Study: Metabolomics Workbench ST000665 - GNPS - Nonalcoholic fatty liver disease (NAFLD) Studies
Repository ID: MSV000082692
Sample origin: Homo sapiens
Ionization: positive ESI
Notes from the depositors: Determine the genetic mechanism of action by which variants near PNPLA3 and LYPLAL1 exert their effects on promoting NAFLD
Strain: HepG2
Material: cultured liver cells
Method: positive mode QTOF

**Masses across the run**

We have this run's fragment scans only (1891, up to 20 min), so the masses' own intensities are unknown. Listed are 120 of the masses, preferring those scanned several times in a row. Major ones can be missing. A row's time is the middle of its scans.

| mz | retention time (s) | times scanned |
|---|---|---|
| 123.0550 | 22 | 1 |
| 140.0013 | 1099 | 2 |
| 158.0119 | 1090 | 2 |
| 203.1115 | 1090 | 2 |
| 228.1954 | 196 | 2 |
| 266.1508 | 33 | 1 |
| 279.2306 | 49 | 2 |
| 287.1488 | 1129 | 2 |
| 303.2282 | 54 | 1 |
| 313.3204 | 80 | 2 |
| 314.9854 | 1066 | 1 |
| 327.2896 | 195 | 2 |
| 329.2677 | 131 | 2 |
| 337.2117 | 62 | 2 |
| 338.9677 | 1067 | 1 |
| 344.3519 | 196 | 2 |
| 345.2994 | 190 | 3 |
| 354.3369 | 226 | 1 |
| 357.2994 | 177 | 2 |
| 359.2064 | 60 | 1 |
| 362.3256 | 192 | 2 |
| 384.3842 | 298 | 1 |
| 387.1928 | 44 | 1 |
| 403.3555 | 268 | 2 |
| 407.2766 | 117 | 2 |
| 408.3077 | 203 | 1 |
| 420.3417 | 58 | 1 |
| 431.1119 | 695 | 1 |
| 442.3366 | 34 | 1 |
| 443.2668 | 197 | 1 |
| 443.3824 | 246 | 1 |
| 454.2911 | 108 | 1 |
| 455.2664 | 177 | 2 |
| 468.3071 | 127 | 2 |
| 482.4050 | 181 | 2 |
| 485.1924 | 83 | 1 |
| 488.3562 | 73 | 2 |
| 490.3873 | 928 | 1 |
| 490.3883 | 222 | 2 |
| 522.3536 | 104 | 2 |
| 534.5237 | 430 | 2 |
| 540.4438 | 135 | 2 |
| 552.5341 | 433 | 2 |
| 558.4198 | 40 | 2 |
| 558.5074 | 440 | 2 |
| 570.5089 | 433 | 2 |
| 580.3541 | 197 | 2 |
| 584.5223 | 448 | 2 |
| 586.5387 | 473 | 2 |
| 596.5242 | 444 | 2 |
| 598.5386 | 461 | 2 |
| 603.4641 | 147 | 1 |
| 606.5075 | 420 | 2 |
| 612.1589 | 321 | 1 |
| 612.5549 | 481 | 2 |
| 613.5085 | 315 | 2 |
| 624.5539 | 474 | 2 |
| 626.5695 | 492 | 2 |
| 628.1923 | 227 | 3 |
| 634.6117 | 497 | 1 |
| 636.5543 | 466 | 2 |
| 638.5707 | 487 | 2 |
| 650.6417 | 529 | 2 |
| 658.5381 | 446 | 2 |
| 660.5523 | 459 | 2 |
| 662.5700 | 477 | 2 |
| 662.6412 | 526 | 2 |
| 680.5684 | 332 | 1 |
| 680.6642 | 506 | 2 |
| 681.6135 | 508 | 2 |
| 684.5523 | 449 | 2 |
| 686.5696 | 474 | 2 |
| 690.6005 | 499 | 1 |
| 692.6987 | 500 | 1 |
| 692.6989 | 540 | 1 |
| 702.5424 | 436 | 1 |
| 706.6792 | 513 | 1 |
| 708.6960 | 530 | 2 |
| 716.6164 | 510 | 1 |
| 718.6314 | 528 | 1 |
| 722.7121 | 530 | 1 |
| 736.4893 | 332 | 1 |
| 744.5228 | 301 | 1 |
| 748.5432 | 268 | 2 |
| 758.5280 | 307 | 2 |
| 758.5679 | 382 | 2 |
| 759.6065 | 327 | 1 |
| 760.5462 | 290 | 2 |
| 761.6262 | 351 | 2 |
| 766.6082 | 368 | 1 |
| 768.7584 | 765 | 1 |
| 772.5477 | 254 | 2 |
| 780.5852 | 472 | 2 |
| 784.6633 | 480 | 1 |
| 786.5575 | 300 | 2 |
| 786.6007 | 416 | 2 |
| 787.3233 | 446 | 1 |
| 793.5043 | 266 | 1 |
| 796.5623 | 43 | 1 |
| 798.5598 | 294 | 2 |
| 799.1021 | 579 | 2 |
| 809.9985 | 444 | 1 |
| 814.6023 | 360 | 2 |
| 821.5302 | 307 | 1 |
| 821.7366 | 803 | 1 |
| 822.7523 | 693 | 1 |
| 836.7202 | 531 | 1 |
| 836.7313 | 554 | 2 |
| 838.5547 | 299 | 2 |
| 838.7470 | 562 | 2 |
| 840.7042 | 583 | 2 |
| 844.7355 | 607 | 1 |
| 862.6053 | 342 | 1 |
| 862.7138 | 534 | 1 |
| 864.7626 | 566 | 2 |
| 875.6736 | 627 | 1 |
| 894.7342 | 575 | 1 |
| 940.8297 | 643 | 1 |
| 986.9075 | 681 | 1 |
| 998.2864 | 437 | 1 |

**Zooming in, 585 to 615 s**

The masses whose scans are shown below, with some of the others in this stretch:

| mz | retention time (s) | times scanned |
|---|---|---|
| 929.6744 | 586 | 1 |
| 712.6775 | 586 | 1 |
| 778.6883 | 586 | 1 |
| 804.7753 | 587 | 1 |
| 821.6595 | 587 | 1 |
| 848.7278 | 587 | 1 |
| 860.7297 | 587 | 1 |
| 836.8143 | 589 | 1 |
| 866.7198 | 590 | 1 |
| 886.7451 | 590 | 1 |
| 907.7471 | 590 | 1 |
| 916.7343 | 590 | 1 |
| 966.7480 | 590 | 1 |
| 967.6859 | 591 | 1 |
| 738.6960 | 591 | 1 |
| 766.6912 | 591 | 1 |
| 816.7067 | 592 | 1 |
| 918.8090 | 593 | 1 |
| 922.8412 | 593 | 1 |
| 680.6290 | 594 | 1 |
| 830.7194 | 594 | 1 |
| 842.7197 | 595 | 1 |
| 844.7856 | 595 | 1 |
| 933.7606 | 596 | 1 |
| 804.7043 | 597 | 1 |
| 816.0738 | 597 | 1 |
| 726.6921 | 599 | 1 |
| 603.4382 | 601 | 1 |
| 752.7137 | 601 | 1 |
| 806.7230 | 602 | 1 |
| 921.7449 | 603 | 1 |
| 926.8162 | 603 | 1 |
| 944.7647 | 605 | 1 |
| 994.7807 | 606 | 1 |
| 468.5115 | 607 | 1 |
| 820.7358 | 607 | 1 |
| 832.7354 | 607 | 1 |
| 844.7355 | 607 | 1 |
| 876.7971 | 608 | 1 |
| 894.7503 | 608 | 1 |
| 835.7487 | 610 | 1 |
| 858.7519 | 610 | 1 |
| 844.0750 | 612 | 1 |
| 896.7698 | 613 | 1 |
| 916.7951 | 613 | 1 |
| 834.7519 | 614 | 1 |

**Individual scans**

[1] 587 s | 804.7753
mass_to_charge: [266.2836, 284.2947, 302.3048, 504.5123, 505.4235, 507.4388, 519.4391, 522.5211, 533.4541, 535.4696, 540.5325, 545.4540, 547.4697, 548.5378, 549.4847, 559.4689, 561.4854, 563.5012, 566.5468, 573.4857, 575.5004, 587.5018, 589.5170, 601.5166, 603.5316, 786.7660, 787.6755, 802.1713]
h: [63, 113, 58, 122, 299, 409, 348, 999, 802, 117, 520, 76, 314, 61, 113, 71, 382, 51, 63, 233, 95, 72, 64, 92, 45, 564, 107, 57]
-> Best ion formula, uncertain: C52H102NO4+.

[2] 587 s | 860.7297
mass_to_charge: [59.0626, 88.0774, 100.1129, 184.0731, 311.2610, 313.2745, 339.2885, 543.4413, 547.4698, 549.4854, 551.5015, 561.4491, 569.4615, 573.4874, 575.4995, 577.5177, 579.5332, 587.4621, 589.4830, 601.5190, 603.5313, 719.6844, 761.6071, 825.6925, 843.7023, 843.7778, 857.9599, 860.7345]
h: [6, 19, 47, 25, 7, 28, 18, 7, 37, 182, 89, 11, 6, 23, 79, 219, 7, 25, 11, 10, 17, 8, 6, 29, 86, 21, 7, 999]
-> The ion is C53H98NO7+. Confidence 0.99.
Assigned peaks:
- 860.7345 precursor
- 825.6925 C53H93O6+ (H2O + NH3 lost)
- 601.5190 C39H69O4+
- 589.4830 C37H65O5+
- 577.5177 C37H69O4+
- 573.4874 C37H65O4+
- 561.4491 C35H61O5+
- 551.5015 C35H67O4+
- 549.4854 C35H65O4+
- 547.4698 C35H63O4+
- 339.2885 C21H39O3+
- 313.2745 C19H37O3+

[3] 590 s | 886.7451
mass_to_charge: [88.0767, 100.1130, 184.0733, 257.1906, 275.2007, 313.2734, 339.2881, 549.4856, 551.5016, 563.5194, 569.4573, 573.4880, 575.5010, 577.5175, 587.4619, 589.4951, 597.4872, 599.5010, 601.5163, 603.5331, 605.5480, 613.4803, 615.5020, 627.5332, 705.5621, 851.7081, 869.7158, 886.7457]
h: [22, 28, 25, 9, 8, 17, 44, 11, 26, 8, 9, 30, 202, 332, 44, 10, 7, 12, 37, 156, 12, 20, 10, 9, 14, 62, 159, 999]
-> Best ion formula, uncertain: C55H100NO7+.
Assigned peaks:
- 886.7457 precursor
- 851.7081 C55H95O6+ (H2O + NH3 lost)
- 613.4803 C39H65O5+
- 603.5331 C39H71O4+
- 601.5163 C39H69O4+
- 577.5175 C37H69O4+
- 575.5010 C37H67O4+
- 573.4880 C37H65O4+
- 551.5016 C35H67O4+
- 339.2881 C21H39O3+
- 313.2734 C19H37O3+

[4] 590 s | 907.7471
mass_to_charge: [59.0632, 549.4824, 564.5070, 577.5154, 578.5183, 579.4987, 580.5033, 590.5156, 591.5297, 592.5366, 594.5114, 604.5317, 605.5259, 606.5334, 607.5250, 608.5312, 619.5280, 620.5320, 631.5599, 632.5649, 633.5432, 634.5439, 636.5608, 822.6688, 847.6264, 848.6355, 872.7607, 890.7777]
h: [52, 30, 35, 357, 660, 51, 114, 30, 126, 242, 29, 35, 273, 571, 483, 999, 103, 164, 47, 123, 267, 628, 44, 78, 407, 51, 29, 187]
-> Best ion formula, uncertain: C57H99N2O6+. Another ion of the same compound would help confirm this. Confidence 0.76.
Assigned peaks:
- 633.5432 C40H73O5+
- 620.5320 C41H68N2O2+•
- 619.5280 C39H71O5+
- 608.5312 C40H68N2O2+•
- 606.5334 C37H70N2O4+•
- 605.5259 C37H69N2O4+
- 592.5366 C40H68N2O+•
- 591.5297 C33H71N2O6+
- 579.4987 C36H67O5+
- 577.5154 C32H69N2O6+

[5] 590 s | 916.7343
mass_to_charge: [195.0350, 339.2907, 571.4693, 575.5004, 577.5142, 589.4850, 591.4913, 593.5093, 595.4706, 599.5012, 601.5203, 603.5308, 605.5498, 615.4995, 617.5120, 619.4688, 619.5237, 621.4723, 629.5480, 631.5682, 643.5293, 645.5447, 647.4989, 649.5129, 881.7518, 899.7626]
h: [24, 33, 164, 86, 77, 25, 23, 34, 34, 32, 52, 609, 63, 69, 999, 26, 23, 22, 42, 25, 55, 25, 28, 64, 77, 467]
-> Best ion formula, uncertain: C59H98NO6+.
Assigned peaks:
- 643.5293 C41H71O5+
- 629.5480 C41H73O4+
- 617.5120 C39H69O5+
- 615.4995 C39H67O5+
- 605.5498 C39H73O4+
- 601.5203 C39H69O4+
- 575.5004 C37H67O4+
- 571.4693 C37H63O4+

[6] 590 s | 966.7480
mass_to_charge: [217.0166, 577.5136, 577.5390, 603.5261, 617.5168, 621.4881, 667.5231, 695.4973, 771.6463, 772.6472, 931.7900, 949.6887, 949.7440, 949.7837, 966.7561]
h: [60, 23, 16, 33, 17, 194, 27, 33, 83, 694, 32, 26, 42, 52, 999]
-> The ion is C63H100NO6+. Confidence 0.94. Likely class: Glycerolipids.
Assigned peaks:
- 966.7561 precursor
- 772.6472 C48H86NO6+ (C15H14 lost)
- 621.4881 C41H65O4+

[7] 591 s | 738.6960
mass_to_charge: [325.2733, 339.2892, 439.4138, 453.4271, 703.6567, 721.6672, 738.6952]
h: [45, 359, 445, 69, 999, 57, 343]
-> The fragments point to diacylglycerol: DG 18:1_25:0, C46H88O5, [M+NH4]+. Chain lengths come from the fragments; sn-positions and double-bond positions are open.
Assigned peaks:
- 738.6952 precursor
- 721.6672 C46H89O5+ (NH3 lost)
- 703.6567 C46H87O4+ (H2O + NH3 lost)
- 439.4138 C28H55O3+
- 339.2892 C21H39O3+
- 325.2733 C20H37O3+

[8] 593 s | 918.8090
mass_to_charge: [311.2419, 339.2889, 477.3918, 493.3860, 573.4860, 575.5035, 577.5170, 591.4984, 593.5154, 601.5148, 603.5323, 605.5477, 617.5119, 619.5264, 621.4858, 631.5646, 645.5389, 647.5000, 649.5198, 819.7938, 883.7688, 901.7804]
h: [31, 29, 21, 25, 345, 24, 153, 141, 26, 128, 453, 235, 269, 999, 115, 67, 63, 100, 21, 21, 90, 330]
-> Best ion formula, uncertain: C57H108NO7+.
Assigned peaks:
- 631.5646 C41H75O4+
- 619.5264 C39H71O5+
- 617.5119 C39H69O5+
- 605.5477 C39H73O4+
- 603.5323 C39H71O4+
- 591.4984 C37H67O5+
- 577.5170 C37H69O4+
- 573.4860 C37H65O4+

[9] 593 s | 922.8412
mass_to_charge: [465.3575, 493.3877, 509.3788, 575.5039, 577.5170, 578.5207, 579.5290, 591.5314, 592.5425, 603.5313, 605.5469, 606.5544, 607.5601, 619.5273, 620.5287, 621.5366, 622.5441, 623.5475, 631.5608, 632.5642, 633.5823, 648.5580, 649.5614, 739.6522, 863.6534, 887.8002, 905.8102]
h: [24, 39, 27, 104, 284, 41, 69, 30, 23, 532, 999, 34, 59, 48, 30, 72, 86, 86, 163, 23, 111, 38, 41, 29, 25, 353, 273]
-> The ion is C57H112NO7+.

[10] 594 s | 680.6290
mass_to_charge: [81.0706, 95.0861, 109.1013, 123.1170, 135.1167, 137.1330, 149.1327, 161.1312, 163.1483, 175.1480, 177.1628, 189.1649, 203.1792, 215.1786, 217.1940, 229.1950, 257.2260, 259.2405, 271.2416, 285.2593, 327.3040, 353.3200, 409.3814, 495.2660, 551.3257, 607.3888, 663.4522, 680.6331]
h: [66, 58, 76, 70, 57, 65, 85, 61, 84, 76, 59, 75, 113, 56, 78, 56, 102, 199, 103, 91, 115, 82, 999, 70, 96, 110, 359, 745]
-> C46H82NO2+; most likely C46H78O2 as [M+NH4]+. No structure assigned. Confidence 0.87.
Candidates for C46H78O2 [M+NH4]+, with the chance of each:
- lanosteryl palmitoleate, CCCCCCC=CCCCCCCCC(=O)OC1CCC2(C)C3=C(CCC2C1(C)C)C1(C)CCC(C(C)CCC=C(C)C)C1(C)CC3: 0.12
- C=C(C)C1CCC2(C)CCC3(C)C(CCC4C5(C)CCC(OC(=O)CCCCCCCC=CCCCCCC)C(C)(C)C5CCC43C)C12 (in silico): 0.08
- other: 0.80
Assigned peaks:
- 680.6331 precursor
- 409.3814 C30H49+
- 353.3200 C26H41+
- 327.3040 C24H39+
- 285.2593 C21H33+
- 271.2416 C20H31+
- 257.2260 C19H29+
- 229.1950 C17H25+
- 217.1940 C16H25+
- 215.1786 C16H23+
- 203.1792 C15H23+
- 189.1649 C14H21+
- 175.1480 C13H19+
- 163.1483 C12H19+
- 149.1327 C11H17+
- 137.1330 C10H17+
- 135.1167 C10H15+
- 123.1170 C9H15+
- 109.1013 C8H13+
- 95.0861 C7H11+
- 81.0706 C6H9+

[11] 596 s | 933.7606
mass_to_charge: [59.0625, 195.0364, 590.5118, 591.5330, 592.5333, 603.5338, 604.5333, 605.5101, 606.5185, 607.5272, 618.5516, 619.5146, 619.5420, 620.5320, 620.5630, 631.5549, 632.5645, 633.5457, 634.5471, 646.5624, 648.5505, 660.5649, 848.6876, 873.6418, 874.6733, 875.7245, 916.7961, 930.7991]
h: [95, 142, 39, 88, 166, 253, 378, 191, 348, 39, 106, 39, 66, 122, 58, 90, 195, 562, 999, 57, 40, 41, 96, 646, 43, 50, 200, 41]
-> Best ion formula, uncertain: C59H101N2O6+. Another ion of the same compound would help confirm this. Confidence 0.75.
Assigned peaks:
- 875.7245 C56H95N2O5+ (C3H6O lost)
- 634.5471 C42H70N2O2+•
- 633.5457 C40H73O5+
- 631.5549 C43H71N2O+
- 620.5630 C39H74NO4+
- 620.5320 C41H68N2O2+•

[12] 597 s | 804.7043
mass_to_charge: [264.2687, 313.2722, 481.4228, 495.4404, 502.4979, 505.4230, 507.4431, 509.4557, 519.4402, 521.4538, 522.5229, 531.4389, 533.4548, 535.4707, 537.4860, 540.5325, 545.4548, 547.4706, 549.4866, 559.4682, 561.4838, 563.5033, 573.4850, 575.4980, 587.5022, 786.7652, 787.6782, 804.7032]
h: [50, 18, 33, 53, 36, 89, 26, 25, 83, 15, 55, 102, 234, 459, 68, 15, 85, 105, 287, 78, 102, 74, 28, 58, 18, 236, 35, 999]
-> triacylglycerol; TG 47:3; C50H90O6; [M+NH4]+. Sum composition; the individual chains are not resolved.
Assigned peaks:
- 804.7032 precursor
- 787.6782 C50H91O6+ (NH3 lost)
- 573.4850 C37H65O4+
- 563.5033 C36H67O4+
- 549.4866 C35H65O4+
- 547.4706 C35H63O4+
- 545.4548 C35H61O4+
- 537.4860 C34H65O4+
- 535.4707 C34H63O4+
- 533.4548 C34H61O4+
- 531.4389 C34H59O4+
- 522.5229 C34H68NO2+
- 519.4402 C33H59O4+
- 509.4557 C32H61O4+
- 507.4431 C32H59O4+
- 505.4230 C32H57O4+
- 502.4979 C34H64NO+
- 495.4404 C31H59O4+
- 481.4228 C30H57O4+
- 264.2687 C18H34N+

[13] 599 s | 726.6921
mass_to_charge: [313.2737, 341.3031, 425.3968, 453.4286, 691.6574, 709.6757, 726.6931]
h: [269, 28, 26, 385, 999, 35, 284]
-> Lipid: DG 16:0_26:0 (C45H88O5, [M+NH4]+). The spectrum gives chain length, not branching or attachment site.
Assigned peaks:
- 726.6931 precursor
- 691.6574 C45H87O4+ (H2O + NH3 lost)
- 453.4286 C29H57O3+
- 313.2737 C19H37O3+

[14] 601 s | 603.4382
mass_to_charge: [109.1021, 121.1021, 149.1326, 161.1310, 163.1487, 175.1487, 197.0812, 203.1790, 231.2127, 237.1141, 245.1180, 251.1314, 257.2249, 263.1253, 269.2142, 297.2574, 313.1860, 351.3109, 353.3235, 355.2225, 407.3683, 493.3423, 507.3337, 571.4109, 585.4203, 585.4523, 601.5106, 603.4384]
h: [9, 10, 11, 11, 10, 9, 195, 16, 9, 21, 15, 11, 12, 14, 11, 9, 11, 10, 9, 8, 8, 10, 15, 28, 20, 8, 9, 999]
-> Small ions: 163.1487 C12H19+, 149.1326 C11H17+.

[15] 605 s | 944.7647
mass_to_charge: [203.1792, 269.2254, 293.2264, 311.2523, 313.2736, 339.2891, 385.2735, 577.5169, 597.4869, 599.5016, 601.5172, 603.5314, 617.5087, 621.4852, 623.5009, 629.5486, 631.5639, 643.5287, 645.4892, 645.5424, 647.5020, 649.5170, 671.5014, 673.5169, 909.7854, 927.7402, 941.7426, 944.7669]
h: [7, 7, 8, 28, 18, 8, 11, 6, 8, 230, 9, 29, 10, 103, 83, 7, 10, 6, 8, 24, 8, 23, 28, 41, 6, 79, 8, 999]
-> triacylglycerol; TG 58:10; C61H98O6; [M+NH4]+.
Assigned peaks:
- 944.7669 precursor
- 927.7402 C61H99O6+ (NH3 lost)
- 673.5169 C45H69O4+
- 671.5014 C45H67O4+
- 649.5170 C43H69O4+
- 645.5424 C41H73O5+
- 631.5639 C41H75O4+
- 623.5009 C41H67O4+
- 621.4852 C41H65O4+
- 599.5016 C39H67O4+
- 385.2735 C25H37O3+
- 313.2736 C19H37O3+

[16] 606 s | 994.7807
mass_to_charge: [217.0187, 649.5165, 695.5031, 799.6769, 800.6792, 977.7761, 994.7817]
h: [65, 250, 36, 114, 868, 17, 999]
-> Level 4: C65H104NO6+.
Assigned peaks:
- 994.7817 precursor
- 800.6792 C50H90NO6+ (C15H14 lost)
- 695.5031 C47H67O4+
- 649.5165 C43H69O4+

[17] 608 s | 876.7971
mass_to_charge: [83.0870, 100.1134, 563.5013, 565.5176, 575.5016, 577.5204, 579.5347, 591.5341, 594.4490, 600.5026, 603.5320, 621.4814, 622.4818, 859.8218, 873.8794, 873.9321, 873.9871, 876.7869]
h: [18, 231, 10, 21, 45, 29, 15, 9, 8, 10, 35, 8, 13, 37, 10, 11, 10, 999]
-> Best ion formula, uncertain: C55H106NO6+.

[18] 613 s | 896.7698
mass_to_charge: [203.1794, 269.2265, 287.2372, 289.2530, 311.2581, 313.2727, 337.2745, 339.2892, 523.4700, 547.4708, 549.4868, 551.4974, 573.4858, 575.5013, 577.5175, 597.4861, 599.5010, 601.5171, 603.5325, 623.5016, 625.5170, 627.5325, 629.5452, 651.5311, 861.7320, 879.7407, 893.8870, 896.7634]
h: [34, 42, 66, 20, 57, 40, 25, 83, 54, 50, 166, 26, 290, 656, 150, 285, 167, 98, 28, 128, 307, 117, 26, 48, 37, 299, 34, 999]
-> [M+NH4]+ of TG 54:6, C57H98O6 (rule-based lipid annotation). Sum composition; the individual chains are not resolved.
Assigned peaks:
- 896.7634 precursor
- 879.7407 C57H99O6+ (NH3 lost)
- 861.7320 C57H97O5+ (H2O + NH3 lost)
- 627.5325 C41H71O4+
- 625.5170 C41H69O4+
- 623.5016 C41H67O4+
- 603.5325 C39H71O4+
- 601.5171 C39H69O4+
- 599.5010 C39H67O4+
- 597.4861 C39H65O4+
- 577.5175 C37H69O4+
- 575.5013 C37H67O4+
- 573.4858 C37H65O4+
- 549.4868 C35H65O4+
- 547.4708 C35H63O4+
- 523.4700 C33H63O4+
- 339.2892 C21H39O3+
- 313.2727 C19H37O3+
- 311.2581 C19H35O3+
- 287.2372 C20H31O+
- 269.2265 C20H29+
- 203.1794 C15H23+

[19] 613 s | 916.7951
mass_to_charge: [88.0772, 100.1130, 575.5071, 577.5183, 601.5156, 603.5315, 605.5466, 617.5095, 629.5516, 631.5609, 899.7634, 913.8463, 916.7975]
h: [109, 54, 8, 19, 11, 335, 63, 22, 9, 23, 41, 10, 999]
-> Best ion formula, uncertain: C57H106NO7+.
Assigned peaks:
- 916.7975 precursor
- 603.5315 C39H71O4+
- 577.5183 C37H69O4+

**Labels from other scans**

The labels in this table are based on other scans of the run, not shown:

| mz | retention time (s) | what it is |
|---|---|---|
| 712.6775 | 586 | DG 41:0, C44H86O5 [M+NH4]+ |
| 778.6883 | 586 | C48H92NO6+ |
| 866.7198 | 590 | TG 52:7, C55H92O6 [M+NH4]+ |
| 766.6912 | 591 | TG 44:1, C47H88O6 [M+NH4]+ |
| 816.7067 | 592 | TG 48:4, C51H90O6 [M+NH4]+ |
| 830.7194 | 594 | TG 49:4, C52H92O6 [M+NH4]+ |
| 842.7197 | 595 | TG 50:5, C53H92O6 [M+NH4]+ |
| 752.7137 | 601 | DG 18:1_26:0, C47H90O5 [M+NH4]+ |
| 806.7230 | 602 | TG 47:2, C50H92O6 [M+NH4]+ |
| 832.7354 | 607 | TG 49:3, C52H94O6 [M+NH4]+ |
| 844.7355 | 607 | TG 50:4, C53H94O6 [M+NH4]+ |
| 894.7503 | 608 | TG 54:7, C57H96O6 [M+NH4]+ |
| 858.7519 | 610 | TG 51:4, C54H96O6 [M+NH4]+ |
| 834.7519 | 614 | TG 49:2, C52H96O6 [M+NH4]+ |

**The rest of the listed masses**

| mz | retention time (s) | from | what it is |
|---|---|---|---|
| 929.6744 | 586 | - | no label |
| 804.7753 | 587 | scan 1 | tentatively C52H102NO4+ |
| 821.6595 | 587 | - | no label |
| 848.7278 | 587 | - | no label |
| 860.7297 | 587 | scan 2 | C53H98NO7+ |
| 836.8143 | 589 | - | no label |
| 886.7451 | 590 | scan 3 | tentatively C55H100NO7+ |
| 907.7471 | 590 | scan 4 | tentatively C57H99N2O6+ |
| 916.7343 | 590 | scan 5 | tentatively C59H98NO6+ |
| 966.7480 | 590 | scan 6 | C63H100NO6+ |
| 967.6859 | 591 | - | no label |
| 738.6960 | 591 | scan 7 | DG 18:1_25:0, C46H88O5 [M+NH4]+ |
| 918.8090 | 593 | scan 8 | tentatively C57H108NO7+ |
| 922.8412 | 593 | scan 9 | probably C57H112NO7+ |
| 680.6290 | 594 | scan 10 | probably C46H78O2 [M+NH4]+ |
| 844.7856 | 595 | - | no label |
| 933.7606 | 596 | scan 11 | tentatively C59H101N2O6+ |
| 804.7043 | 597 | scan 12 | TG 47:3, C50H90O6 [M+NH4]+ |
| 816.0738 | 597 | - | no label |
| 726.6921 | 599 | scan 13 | DG 16:0_26:0, C45H88O5 [M+NH4]+ |
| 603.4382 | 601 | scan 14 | no label |
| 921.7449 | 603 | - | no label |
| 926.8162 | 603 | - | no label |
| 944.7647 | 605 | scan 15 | TG 58:10, C61H98O6 [M+NH4]+ |
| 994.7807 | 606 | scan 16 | C65H104NO6+ |
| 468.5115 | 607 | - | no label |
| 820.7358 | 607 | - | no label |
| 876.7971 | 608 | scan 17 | tentatively C55H106NO6+ |
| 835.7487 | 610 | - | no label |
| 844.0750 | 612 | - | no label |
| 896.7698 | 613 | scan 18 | TG 54:6, C57H98O6 [M+NH4]+ |
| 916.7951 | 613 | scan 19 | tentatively C57H106NO7+ |